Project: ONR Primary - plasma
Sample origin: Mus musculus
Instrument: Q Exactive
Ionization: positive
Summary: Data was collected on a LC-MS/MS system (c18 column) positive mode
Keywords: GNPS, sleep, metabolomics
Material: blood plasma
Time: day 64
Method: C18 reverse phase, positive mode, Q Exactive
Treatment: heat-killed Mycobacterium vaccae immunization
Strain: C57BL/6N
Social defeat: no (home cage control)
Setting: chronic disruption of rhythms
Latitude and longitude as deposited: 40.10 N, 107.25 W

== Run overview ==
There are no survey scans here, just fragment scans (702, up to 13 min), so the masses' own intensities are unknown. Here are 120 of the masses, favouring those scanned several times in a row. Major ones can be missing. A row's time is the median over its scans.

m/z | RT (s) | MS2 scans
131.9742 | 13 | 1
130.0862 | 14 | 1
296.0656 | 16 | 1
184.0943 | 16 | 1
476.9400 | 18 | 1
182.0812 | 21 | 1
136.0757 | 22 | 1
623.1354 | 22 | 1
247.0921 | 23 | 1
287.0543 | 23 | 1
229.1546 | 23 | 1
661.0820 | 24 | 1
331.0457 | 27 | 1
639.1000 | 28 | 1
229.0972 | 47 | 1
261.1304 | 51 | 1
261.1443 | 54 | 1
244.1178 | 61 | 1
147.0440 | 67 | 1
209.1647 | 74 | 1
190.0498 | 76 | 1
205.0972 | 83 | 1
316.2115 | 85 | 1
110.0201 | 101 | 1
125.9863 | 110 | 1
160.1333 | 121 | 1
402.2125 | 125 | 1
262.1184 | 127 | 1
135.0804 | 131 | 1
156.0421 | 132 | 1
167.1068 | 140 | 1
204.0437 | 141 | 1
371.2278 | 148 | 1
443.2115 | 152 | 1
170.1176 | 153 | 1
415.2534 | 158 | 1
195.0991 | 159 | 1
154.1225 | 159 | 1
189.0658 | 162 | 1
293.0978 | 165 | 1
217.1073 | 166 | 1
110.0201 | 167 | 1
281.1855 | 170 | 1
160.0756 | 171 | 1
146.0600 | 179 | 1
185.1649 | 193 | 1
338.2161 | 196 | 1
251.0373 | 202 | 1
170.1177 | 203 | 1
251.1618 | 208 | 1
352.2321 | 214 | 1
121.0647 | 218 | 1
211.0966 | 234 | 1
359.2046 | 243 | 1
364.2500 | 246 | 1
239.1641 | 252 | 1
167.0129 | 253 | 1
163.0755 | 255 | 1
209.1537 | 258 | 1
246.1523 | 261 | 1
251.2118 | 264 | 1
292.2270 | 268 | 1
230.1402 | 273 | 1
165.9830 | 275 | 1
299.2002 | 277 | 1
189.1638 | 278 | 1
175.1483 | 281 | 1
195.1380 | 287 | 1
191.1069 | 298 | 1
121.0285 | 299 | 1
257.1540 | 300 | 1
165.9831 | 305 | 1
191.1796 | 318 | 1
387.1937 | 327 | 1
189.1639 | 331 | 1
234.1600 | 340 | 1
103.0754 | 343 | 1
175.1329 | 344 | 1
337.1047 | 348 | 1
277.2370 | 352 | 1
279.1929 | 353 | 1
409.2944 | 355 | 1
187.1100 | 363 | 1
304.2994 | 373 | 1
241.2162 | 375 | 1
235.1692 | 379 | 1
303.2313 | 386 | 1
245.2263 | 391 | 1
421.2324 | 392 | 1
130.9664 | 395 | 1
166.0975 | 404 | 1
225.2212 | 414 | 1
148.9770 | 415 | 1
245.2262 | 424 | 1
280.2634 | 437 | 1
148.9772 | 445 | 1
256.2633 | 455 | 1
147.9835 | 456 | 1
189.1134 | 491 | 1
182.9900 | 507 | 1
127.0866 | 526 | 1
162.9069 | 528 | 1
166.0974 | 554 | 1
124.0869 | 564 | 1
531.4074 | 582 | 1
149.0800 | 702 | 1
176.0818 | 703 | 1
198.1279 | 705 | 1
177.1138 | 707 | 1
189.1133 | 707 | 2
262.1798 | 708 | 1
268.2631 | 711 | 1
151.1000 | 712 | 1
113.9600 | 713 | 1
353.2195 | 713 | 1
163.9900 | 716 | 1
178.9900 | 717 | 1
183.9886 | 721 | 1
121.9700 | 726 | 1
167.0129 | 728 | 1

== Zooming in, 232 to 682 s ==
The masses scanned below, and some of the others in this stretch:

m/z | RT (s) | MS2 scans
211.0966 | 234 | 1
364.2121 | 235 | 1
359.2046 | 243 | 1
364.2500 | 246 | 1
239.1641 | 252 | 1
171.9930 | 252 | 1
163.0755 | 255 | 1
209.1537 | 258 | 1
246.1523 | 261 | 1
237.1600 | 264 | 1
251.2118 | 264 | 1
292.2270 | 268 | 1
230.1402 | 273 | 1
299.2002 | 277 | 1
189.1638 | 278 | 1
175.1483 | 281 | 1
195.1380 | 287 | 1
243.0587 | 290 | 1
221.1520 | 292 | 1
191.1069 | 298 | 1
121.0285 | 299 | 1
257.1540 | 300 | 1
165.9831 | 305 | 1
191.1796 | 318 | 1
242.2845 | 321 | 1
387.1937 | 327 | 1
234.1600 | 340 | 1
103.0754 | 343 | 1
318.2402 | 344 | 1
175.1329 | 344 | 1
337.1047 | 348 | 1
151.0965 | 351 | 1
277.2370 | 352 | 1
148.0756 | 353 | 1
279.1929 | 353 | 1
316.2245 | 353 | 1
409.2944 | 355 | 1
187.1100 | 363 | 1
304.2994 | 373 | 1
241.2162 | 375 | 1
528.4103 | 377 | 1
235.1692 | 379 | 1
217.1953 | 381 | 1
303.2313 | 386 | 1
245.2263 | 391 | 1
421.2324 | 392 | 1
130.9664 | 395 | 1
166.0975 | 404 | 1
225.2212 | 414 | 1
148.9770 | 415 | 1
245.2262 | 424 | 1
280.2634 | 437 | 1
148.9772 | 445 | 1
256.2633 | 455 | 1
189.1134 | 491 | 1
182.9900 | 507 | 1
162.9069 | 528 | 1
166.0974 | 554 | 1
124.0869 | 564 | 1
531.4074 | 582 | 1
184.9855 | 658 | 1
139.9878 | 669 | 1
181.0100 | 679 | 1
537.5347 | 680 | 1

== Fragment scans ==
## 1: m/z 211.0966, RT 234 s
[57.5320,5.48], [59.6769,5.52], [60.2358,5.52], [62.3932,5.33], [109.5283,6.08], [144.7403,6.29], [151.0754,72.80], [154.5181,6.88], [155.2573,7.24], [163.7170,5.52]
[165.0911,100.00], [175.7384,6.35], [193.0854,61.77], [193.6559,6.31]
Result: Tentatively 3-(3,5-dimethoxyphenyl)propanoic acid, COc1cc(CCC(=O)O)cc(OC)c1 or a related isomer (C11H14O4, [M+H]+). Confidence 0.51. Class: Phenylpropanoic acids.
Possible structures for C11H14O4 [M+H]+ (probability): 3-(3,5-dimethoxyphenyl)propanoic acid, COc1cc(CCC(=O)O)cc(OC)c1: 0.38 | other: 0.62
Peak formulas, by exact mass: m/z 151.0754 C9H11O2+ (C2H4O2 lost) | m/z 165.0911 C10H13O2+ (CH2O2 lost) | m/z 193.0854 C11H13O3+ (H2O lost)

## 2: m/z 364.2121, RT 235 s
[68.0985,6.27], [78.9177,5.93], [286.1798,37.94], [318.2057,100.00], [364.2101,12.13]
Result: Ion C20H30NO5+, likely [M+H]+ of C20H29NO5; structure open. Confidence 0.72.
Peak formulas, by exact mass: m/z 286.1798 C18H24NO2+ (C2H6O3 lost) | m/z 318.2057 C19H28NO3+ (CH2O2 lost) | m/z 364.2101 C20H30NO5+ (precursor)

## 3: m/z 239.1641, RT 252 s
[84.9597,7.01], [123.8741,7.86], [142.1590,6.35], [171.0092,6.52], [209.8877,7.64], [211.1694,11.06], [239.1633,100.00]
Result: Best ion formula, uncertain: C14H23O3+.

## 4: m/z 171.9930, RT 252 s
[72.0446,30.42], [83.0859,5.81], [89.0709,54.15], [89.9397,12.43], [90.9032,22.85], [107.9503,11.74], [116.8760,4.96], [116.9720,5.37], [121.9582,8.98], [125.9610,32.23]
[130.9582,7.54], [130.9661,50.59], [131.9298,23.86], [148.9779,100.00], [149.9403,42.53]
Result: Likely inorganic or metal-containing ion. Confidence 0.80.

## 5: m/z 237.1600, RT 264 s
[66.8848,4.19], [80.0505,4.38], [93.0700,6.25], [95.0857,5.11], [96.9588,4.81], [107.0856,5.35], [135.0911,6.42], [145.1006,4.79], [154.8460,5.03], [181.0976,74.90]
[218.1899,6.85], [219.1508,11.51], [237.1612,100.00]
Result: Best ion formula, uncertain: C13H21N2O2+. Confidence 0.82.
Peak formulas, by exact mass: m/z 93.0700 C7H9+ (C6H12N2O2 lost) | m/z 95.0857 C7H11+ (C6H10N2O2 lost) | m/z 107.0856 C8H11+ (C5H10N2O2 lost) | m/z 135.0911 C8H11N2+ (C5H10O2 lost) | m/z 145.1006 C11H13+ (C2H8N2O2 lost) | m/z 181.0976 C9H13N2O2+ (C4H8 lost) | m/z 237.1612 C13H21N2O2+ (precursor)

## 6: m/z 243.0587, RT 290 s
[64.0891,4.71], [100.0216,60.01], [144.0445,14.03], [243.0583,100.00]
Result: Ion C13H11N2OS+, likely [M+H]+ of C13H10N2OS; structure open. Confidence 0.88.
Possible structures for C13H10N2OS [M+H]+ (probability): 2-(1-benzofuran-3-yl)-6-methyl-1H-pyrimidine-4-thione, Cc1cc(=S)nc(-c2coc3ccccc23)[nH]1: 0.12 | 2-(1-benzofuran-2-yl)-6-methyl-1H-pyrimidine-4-thione, Cc1cc(=S)nc(-c2cc3ccccc3o2)[nH]1: 0.04 | other: 0.84
Peak formulas, by exact mass: m/z 100.0216 C4H6NS+ (C9H5NO lost) | m/z 144.0445 C9H6NO+ (C4H5NS lost) | m/z 243.0583 C13H11N2OS+ (precursor)

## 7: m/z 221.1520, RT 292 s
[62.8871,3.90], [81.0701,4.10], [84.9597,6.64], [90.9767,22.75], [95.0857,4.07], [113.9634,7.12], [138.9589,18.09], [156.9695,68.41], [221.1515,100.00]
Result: Composition C12H22NaO2+; not identified further. Another ion of the same compound would help confirm this. Much of the strong signal is not assigned to this ion.

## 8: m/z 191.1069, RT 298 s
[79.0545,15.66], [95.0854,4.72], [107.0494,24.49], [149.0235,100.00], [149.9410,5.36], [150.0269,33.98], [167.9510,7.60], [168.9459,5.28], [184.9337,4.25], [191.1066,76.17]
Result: Composition C12H15O2+; not identified further. A better scan would help confirm this. Much of the strong signal is not assigned to this ion.

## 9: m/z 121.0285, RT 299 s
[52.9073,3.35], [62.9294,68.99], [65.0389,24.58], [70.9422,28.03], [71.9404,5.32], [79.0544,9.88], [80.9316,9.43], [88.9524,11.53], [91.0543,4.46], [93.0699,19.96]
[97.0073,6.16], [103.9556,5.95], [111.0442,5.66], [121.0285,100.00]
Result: Composition C7H5O2+; not identified further.

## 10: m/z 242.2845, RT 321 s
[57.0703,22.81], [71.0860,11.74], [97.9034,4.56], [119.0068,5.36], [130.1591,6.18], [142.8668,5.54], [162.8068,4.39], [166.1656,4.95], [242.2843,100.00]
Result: Composition C16H36N+; not identified further. A better scan would help confirm this. Confidence 0.98.
Peak formulas, by exact mass: m/z 57.0703 C4H9+ (C12H27N lost) | m/z 71.0860 C5H11+ (C11H25N lost) | m/z 130.1591 C8H20N+ (C8H16 lost) | m/z 242.2843 C16H36N+ (precursor)

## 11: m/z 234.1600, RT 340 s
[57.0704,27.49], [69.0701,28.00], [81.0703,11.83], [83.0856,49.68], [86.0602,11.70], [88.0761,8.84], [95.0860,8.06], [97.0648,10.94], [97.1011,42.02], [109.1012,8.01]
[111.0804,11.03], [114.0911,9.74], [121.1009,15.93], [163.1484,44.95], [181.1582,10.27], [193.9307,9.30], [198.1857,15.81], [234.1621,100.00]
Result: Formula candidates: C13H20N3O+, score 0.57. If C13H20N3O+: assigned product ions: 163.1484 C12H19+, 121.1009 C9H13+, 114.0911 C6H12NO+, 111.0804 C7H11O+, 109.1012 C8H13+, 97.1011 C7H13+, 97.0648 C6H9O+, 95.0860 C7H11+, 88.0761 C4H10NO+, 86.0602 C4H8NO+, 83.0856 C6H11+, 81.0703 C6H9+, 69.0701 C5H9+, 57.0704 C4H9+.

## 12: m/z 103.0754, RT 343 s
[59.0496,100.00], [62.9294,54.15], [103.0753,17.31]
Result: Ion C5H11O2+, likely [M+H]+ of C5H10O2; structure open. Confidence 0.71.
Possible structures for C5H10O2 [M+H]+ (probability): 2,4-Dimethyl-1,3-dioxolane, CC1COC(C)O1: 0.07 | 2,2-dimethyl-1,3-dioxolane, CC1(C)OCCO1: 0.07 | other: 0.86
Peak formulas, by exact mass: m/z 59.0496 C3H7O+ (C2H4O lost) | m/z 103.0753 C5H11O2+ (precursor)

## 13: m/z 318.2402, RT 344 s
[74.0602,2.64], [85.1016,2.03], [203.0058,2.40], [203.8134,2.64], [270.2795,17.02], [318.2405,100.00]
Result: Small ions: 85.1016 C6H13+, 74.0602 C3H8NO+.

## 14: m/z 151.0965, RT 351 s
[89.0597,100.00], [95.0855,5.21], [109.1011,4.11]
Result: Likely Triethylene glycol, OCCOCCOCCO (C6H14O4, [M+H]+). Confidence 0.77.
Possible structures for C6H14O4 [M+H]+ (probability): Triethylene glycol, OCCOCCOCCO: 0.77 | other: 0.23
Peak formulas, by exact mass: m/z 89.0597 C4H9O2+ (*CCOCCO)

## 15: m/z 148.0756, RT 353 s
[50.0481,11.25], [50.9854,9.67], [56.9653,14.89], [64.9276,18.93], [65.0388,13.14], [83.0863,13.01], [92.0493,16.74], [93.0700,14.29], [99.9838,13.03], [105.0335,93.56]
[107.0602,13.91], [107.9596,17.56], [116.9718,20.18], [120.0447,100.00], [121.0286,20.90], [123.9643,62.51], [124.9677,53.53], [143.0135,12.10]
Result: Ion C9H10NO+, likely [M+H]+ of C9H9NO; structure open.

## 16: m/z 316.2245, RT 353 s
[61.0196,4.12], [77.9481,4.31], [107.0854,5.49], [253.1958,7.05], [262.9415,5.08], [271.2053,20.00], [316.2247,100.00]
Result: Best ion formula, uncertain: C18H31NNaO2+. Another ion of the same compound would help confirm this.

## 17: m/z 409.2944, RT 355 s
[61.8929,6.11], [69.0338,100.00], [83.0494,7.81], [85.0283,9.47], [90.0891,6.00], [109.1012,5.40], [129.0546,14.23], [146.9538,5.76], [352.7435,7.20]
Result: Formula candidates: C24H41O5+, score 0.84. Top candidate: [M+H]+ of C24H40O5. If C24H41O5+: peaks explained: 129.0546 C6H9O3+, 109.1012 C8H13+, 85.0283 C4H5O2+, 83.0494 C5H7O+, 69.0338 C4H5O+.

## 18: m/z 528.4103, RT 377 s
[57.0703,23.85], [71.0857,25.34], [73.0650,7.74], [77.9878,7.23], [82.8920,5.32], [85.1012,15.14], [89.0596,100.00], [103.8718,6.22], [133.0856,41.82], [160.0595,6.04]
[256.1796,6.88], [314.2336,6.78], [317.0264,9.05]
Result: Tentatively CCCCCCCCCCOCCOCCOCCOCCOCCOCCOCCOCCO or a related isomer (C26H54O9, [M+NH4]+). Confidence 0.68.
Peak formulas, by exact mass: m/z 57.0703 C4H9+ | m/z 71.0857 C5H11+ | m/z 73.0650 C4H9O+ | m/z 85.1012 C6H13+ | m/z 89.0596 C4H9O2+ | m/z 133.0856 C6H13O3+ | m/z 160.0595 C6H10NO4+

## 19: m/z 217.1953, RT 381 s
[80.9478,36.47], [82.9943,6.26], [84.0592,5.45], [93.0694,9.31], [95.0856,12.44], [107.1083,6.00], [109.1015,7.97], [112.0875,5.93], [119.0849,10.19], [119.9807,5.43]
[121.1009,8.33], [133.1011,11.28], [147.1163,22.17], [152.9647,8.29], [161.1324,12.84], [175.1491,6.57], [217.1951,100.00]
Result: Composition C16H25+; not identified further. Confidence 1.00.
Peak formulas, by exact mass: m/z 93.0694 C7H9+ (C9H16 lost) | m/z 95.0856 C7H11+ (C9H14 lost) | m/z 109.1015 C8H13+ (C8H12 lost) | m/z 119.0849 C9H11+ (C7H14 lost) | m/z 121.1009 C9H13+ (C7H12 lost) | m/z 133.1011 C10H13+ (C6H12 lost) | m/z 147.1163 C11H15+ (C5H10 lost) | m/z 161.1324 C12H17+ (C4H8 lost) | m/z 217.1951 C16H25+ (precursor)

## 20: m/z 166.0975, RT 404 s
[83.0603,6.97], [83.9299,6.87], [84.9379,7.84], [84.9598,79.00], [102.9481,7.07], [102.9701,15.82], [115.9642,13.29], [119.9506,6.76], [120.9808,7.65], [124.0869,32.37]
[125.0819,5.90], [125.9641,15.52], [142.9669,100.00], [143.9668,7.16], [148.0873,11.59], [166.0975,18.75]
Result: Best ion formula, uncertain: C8H12N3O+. This spectrum alone may not be enough to confirm it. Much of the strong signal is not assigned to this ion.

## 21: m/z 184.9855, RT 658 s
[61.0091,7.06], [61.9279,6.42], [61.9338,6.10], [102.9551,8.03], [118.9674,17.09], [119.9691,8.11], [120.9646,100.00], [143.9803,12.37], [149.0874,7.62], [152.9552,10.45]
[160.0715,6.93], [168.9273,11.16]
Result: Likely inorganic or metal-containing ion. Confidence 0.80.

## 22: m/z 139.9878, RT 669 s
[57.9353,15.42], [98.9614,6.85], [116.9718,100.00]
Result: Likely inorganic or metal-containing ion. Confidence 0.80.

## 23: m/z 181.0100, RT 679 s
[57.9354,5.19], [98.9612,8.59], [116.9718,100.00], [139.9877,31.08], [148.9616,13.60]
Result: Likely inorganic or metal-containing ion. Confidence 0.80.

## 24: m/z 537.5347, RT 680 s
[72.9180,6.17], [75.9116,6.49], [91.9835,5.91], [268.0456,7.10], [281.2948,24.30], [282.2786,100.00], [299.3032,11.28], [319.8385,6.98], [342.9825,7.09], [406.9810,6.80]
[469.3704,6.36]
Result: Tentatively N-[2-(hexadecanoylamino)ethyl]hexadecanamide, CCCCCCCCCCCCCCCC(=O)NCCNC(=O)CCCCCCCCCCCCCCC or a related isomer (C34H68N2O2, [M+H]+). Confidence 0.53. Class: Fatty Acyls. A better scan would help confirm this.
Peak formulas, by exact mass: m/z 281.2948 C18H37N2+ | m/z 282.2786 C18H36NO+

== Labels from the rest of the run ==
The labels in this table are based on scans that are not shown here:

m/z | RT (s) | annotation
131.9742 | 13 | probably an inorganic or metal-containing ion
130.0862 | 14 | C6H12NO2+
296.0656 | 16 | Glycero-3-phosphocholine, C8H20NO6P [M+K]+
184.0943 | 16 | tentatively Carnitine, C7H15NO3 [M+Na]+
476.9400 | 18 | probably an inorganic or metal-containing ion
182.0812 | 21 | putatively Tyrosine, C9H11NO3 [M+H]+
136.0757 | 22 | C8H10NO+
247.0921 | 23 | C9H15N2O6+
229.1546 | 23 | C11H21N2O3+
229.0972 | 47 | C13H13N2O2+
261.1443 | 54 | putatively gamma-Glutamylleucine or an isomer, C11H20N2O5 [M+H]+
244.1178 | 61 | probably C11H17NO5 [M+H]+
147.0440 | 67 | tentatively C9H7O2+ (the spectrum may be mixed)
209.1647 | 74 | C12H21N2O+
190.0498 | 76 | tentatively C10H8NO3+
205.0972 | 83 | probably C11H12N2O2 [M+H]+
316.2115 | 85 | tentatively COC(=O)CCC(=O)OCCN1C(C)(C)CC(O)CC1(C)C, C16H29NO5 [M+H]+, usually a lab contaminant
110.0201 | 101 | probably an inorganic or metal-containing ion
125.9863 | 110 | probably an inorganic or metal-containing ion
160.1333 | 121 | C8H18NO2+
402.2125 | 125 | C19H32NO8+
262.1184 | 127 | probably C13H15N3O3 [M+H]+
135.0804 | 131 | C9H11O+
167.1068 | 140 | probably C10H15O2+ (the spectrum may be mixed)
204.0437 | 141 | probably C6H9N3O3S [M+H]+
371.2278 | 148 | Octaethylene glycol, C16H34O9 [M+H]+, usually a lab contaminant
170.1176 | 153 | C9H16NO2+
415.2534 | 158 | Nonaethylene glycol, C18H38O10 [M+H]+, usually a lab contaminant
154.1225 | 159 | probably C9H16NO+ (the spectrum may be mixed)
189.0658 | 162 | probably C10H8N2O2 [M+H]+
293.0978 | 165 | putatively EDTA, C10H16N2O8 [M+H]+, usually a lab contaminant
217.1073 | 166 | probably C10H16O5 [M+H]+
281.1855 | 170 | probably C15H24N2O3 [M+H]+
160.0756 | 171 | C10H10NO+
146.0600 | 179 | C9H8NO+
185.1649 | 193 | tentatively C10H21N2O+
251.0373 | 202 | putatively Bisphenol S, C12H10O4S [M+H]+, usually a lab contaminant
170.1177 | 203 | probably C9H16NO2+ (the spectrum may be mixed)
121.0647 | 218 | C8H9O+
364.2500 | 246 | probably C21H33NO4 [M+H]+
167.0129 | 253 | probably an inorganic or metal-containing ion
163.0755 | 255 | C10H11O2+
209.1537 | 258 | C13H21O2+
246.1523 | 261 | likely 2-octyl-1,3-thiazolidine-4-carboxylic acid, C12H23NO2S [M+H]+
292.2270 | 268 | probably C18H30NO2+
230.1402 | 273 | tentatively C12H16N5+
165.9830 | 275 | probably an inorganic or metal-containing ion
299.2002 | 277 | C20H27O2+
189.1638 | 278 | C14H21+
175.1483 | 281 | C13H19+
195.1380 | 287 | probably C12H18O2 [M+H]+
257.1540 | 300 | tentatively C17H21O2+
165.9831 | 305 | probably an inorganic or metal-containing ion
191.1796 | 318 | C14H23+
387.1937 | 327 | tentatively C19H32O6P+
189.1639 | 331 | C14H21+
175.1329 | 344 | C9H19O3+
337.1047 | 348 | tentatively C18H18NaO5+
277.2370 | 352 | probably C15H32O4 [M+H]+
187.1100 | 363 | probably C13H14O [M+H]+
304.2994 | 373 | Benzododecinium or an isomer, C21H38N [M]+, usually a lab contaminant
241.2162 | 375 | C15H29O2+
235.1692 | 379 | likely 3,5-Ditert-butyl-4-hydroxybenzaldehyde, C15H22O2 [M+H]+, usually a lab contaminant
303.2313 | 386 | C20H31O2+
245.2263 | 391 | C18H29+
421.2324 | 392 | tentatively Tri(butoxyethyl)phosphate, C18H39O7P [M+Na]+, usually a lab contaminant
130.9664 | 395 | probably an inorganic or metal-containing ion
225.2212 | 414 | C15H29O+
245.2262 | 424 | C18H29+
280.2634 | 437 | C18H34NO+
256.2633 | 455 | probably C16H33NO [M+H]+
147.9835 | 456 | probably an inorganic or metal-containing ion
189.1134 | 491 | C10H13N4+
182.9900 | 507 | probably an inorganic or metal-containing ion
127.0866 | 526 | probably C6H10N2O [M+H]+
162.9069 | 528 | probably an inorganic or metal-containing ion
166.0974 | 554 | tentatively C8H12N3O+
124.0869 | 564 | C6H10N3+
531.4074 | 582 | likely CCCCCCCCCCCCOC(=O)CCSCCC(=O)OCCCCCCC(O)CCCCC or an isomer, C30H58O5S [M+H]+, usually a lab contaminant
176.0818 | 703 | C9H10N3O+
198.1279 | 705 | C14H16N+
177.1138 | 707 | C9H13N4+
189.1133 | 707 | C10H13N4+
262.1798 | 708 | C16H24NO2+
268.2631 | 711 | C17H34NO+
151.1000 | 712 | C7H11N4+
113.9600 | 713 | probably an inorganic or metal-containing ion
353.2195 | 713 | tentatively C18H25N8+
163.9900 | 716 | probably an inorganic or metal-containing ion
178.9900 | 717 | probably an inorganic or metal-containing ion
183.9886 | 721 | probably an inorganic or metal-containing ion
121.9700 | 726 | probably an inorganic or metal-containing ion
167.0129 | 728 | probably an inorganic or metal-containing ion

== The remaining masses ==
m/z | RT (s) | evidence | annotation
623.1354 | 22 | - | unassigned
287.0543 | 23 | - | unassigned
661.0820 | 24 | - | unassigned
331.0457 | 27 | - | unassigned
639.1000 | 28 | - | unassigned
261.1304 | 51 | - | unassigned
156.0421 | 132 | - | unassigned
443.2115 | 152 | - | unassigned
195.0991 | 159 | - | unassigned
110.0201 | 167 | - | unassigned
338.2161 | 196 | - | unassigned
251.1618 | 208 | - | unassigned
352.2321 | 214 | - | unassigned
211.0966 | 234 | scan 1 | tentatively 3-(3,5-dimethoxyphenyl)propanoic acid or an isomer, C11H14O4 [M+H]+
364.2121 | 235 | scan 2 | probably C20H29NO5 [M+H]+
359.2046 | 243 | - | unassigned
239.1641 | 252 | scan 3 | tentatively C14H23O3+
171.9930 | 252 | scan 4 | probably an inorganic or metal-containing ion
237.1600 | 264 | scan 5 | tentatively C13H21N2O2+
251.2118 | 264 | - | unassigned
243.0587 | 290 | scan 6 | probably C13H10N2OS [M+H]+
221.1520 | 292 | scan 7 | probably C12H22NaO2+ (the spectrum may be mixed)
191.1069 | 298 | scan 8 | probably C12H15O2+ (the spectrum may be mixed)
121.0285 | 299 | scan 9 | probably C7H5O2+
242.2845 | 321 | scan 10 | probably C16H36N+
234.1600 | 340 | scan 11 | unassigned
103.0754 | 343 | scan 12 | probably C5H10O2 [M+H]+
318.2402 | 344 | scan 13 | unassigned
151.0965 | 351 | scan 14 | likely Triethylene glycol, C6H14O4 [M+H]+, usually a lab contaminant
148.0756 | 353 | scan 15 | probably C9H9NO [M+H]+
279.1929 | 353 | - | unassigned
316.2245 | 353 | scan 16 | tentatively C18H31NNaO2+
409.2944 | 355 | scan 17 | unassigned
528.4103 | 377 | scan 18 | tentatively CCCCCCCCCCOCCOCCOCCOCCOCCOCCOCCOCCO or an isomer, C26H54O9 [M+NH4]+, usually a lab contaminant
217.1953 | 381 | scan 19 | C16H25+
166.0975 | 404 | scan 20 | tentatively C8H12N3O+ (the spectrum may be mixed)
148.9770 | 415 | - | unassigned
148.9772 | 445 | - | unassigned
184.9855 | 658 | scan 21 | probably an inorganic or metal-containing ion
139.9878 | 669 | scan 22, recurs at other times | probably an inorganic or metal-containing ion (perhaps background, or a peak's tail)
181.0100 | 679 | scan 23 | probably an inorganic or metal-containing ion
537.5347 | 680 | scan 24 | tentatively N-[2-(hexadecanoylamino)ethyl]hexadecanamide or an isomer, C34H68N2O2 [M+H]+, usually a lab contaminant
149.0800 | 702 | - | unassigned